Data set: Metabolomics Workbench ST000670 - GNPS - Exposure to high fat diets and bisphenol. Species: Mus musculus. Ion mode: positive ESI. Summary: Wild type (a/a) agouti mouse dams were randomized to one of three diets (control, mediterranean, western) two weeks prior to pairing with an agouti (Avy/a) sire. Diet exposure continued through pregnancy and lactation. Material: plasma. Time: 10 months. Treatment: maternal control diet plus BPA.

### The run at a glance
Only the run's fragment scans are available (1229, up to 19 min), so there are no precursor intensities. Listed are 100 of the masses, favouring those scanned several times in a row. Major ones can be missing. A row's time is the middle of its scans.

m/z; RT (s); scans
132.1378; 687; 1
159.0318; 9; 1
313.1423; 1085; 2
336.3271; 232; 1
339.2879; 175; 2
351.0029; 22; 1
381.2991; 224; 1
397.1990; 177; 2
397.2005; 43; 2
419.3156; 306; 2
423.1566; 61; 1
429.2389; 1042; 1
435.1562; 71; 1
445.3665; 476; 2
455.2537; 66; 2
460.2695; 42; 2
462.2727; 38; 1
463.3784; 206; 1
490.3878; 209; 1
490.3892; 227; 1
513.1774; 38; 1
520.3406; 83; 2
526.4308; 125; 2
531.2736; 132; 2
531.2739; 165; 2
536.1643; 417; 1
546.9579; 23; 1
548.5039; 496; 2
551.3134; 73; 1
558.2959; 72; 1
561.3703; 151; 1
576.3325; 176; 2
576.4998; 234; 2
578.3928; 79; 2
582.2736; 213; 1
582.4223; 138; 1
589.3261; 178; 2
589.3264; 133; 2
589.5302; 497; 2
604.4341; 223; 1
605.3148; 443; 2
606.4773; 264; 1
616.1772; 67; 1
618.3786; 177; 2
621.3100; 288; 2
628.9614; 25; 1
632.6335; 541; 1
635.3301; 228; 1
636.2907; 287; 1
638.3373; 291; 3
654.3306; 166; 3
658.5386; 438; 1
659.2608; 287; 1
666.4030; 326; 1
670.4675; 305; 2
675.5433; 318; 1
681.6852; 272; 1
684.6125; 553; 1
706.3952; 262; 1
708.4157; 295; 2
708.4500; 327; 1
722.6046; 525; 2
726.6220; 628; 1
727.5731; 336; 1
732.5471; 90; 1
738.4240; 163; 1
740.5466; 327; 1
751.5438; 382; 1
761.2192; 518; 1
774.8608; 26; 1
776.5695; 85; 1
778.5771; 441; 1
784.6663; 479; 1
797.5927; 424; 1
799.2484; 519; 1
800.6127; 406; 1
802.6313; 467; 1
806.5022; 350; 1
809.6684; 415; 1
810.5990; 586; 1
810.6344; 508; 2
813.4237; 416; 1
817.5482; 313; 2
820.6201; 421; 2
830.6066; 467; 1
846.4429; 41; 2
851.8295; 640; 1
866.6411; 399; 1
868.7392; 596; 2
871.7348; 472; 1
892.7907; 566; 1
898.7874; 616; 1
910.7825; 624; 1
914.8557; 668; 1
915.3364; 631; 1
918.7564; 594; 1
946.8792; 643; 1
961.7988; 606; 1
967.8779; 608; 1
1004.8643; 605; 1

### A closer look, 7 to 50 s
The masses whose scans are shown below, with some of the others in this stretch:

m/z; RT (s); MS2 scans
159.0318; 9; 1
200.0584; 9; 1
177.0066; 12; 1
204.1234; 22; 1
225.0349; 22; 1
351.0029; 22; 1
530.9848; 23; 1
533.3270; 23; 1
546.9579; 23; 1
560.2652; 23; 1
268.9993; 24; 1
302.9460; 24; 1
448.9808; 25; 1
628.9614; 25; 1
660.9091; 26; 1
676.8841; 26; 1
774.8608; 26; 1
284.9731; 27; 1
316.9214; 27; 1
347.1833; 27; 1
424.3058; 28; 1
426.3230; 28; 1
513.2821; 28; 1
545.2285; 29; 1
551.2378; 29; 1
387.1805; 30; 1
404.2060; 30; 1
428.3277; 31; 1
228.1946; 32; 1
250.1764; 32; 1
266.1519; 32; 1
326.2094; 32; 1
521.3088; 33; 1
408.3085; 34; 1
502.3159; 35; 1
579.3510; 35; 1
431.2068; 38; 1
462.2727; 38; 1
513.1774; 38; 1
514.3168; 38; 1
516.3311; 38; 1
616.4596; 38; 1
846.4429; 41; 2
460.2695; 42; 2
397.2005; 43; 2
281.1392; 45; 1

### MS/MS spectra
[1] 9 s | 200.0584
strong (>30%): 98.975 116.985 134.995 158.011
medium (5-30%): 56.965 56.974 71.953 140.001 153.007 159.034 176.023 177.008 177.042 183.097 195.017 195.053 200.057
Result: Likely calcium adduct ion: CaC7H14NO3+. (p = 0.80)

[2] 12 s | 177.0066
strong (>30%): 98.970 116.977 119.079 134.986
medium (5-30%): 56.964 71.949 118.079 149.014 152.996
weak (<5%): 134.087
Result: Likely inorganic or metal-containing ion. (p = 0.65)

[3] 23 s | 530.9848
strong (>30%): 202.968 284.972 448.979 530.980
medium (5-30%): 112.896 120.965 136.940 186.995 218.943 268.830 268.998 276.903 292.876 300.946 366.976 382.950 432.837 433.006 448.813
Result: Likely inorganic or metal-containing ion. (p = 0.80)

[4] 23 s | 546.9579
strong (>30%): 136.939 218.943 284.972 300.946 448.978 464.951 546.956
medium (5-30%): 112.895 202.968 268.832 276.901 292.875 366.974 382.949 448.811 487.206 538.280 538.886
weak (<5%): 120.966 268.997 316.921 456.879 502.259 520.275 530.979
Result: Likely inorganic or metal-containing ion. (p = 0.80)

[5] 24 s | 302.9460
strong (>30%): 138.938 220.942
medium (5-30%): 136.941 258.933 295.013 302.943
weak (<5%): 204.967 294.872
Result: Likely inorganic or metal-containing ion. (p = 0.80)

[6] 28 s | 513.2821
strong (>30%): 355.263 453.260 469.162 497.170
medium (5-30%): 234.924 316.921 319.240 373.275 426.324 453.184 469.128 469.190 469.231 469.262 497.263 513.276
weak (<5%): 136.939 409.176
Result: Mass differences fit C2H4O2 to 453.260. Tentative composition C28H42NaO7+. (p = 0.54)

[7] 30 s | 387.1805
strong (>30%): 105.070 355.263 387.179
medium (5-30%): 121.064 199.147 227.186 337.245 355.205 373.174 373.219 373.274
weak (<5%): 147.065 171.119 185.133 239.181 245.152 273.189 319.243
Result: Fragment formulas: 245.152 C16H21O2+, 199.147 C15H19+, 121.064 C8H9O+, 105.070 C8H9+. Likely formula C22H26O6 ([M+H]+, ion C22H27O6+). Some main peaks are unassigned, so the spectrum may be mixed.

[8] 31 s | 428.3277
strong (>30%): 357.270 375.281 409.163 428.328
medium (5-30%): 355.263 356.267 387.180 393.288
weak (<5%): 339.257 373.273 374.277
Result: Tentative composition C24H44NO5+. What was isolated is the M+2 isotope of that ion.

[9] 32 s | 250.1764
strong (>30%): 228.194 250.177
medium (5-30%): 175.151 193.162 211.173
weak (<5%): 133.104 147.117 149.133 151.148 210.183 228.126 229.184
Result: The ion is C13H25NNaO2+. This ion alone may not settle the call. Some main peaks are unassigned, so the spectrum may be mixed.

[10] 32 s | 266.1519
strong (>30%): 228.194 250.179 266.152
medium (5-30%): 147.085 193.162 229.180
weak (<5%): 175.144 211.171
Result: The ion is C13H25KNO2+. This ion alone may not settle the call. Some main peaks are unassigned, so the spectrum may be mixed.

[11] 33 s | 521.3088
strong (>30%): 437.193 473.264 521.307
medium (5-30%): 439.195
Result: Tentative composition C24H50KO9+. This ion alone may not settle the call. Some main peaks are unassigned, so the spectrum may be mixed.

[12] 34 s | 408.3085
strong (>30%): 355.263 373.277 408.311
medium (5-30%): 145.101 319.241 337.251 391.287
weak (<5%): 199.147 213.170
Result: [M+NH4]+ of C24H38O4; probably 12-Ketolithocholic acid, CC(CCC(=O)O)C1CCC2C3CCC4CC(O)CCC4(C)C3CC(=O)C12C or a near isomer. (p = 0.76). Likely class: Steroids and steroid derivatives. A better scan would help confirm this.
Possible structures for C24H38O4 [M+NH4]+ (probability):
12-Ketolithocholic acid, CC(CCC(=O)O)C1CCC2C3CCC4CC(O)CCC4(C)C3CC(=O)C12C, p=35%
3a,7k-chenodeoxy-cholic-acid, CC(CCC(=O)O)C1CCC2C3C(=O)CC4CC(O)CCC4(C)C3CCC12C, p=10%
7beta-Hydroxy-12-oxo-5beta-cholan-24-oic Acid, CC(CCC(=O)O)C1CCC2C3C(O)CC4CCCCC4(C)C3CC(=O)C12C, p=9%
3beta-Hydroxy-11-oxo-5beta-cholan-24-oic Acid, CC(CCC(=O)O)C1CCC2C3CCC4CC(O)CCC4(C)C3C(=O)CC12C, p=5%
CC(CC(O)C(=O)O)C1CCC2C3CCC4CCCCC4(C)C3CC(=O)C12C, p=4%
something else, p=37%

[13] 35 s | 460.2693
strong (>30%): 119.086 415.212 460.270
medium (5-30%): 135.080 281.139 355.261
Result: Mass differences fit C2H7N to 415.212. Peaks explained: 415.212 C24H31O6+, 281.139 C15H21O5+, 135.080 C9H11O+, 119.086 C9H11+. Tentative composition C26H38NO6+. (p = 0.59)

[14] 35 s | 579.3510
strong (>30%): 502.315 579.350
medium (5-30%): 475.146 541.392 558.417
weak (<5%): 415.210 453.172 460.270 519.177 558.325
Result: Tentative composition C27H56KO10+. This ion alone may not settle the call.

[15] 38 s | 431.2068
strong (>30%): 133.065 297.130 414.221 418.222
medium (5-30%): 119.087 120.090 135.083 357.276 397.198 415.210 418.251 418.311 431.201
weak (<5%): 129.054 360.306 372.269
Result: Peaks explained: 133.065 C9H9O+, 129.054 C6H9O3+. Tentative composition C24H31O7+.

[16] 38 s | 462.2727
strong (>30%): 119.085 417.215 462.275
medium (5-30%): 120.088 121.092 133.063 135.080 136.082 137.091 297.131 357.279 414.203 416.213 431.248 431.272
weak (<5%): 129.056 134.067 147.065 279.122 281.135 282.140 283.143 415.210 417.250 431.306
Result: Mass differences fit C2H7N to 417.215. Fragments with one fitting formula: 119.085 C9H11+. No confident formula. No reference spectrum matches.

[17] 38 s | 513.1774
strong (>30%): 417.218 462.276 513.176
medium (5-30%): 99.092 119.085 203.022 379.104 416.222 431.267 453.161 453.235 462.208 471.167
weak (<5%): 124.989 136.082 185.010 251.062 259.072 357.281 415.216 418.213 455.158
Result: Mass differences fit C2H2O to 471.167. Fragments with one fitting formula: 99.092 C5H11N2+. No confident formula. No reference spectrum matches.

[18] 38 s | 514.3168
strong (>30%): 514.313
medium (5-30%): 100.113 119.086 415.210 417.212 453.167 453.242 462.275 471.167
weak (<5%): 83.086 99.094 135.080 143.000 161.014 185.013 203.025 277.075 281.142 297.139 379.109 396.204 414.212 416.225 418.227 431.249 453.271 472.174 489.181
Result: Fragments with one fitting formula: 119.086 C9H11+, 100.113 C6H14N+, 83.086 C6H11+. No confident formula. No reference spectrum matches.

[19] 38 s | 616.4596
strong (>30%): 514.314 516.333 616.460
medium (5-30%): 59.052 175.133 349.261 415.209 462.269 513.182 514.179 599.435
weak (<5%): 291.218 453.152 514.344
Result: Mass differences fit NH3 to 599.435. Tentative composition C30H66NO11+. A better scan would help confirm this.

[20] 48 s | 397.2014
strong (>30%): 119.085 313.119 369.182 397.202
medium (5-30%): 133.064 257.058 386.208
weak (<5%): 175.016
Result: The ion is C24H29O5+. A better scan would help confirm this.

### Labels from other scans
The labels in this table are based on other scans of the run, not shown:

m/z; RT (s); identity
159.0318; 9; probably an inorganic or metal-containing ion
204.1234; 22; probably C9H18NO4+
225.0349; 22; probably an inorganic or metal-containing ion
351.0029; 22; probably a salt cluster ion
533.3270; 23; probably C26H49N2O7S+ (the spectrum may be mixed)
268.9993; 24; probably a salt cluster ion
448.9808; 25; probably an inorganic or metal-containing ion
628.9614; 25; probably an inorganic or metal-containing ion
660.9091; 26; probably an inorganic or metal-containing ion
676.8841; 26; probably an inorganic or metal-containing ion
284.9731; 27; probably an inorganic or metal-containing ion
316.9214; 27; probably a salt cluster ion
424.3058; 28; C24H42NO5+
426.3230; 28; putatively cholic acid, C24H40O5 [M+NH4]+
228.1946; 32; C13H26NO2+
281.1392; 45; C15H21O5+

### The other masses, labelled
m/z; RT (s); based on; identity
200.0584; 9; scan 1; probably a calcium adduct ion
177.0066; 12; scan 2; probably an inorganic or metal-containing ion
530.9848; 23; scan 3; probably an inorganic or metal-containing ion
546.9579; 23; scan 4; probably an inorganic or metal-containing ion
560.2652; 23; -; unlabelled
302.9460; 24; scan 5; probably an inorganic or metal-containing ion
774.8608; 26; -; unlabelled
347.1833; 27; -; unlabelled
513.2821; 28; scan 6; tentatively C28H42NaO7+
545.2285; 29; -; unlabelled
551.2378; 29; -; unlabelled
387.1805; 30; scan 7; probably C22H26O6 [M+H]+ (the spectrum may be mixed)
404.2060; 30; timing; probably [M+NH4]+ of the molecule that gives 387.1805 (C22H26O6)
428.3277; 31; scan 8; perhaps an isotope peak of C24H44NO5+
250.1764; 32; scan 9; probably C13H25NNaO2+ (the spectrum may be mixed)
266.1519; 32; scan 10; probably C13H25KNO2+ (the spectrum may be mixed)
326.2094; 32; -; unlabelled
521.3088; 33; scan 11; tentatively C24H50KO9+ (the spectrum may be mixed)
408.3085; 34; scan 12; likely 12-Ketolithocholic acid or an isomer, C24H38O4 [M+NH4]+
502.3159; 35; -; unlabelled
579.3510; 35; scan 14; tentatively C27H56KO10+
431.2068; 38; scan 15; tentatively C24H31O7+
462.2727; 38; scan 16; unlabelled
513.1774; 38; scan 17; unlabelled
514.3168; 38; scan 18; unlabelled
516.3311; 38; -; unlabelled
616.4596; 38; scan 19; tentatively C30H66NO11+
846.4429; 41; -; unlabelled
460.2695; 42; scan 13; tentatively C26H38NO6+
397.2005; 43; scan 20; probably C24H29O5+

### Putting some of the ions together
- At 30 s, 2 masses probably come from one molecule, C22H26O6: 387.1805 [M+H]+ and 404.2060 [M+NH4]+.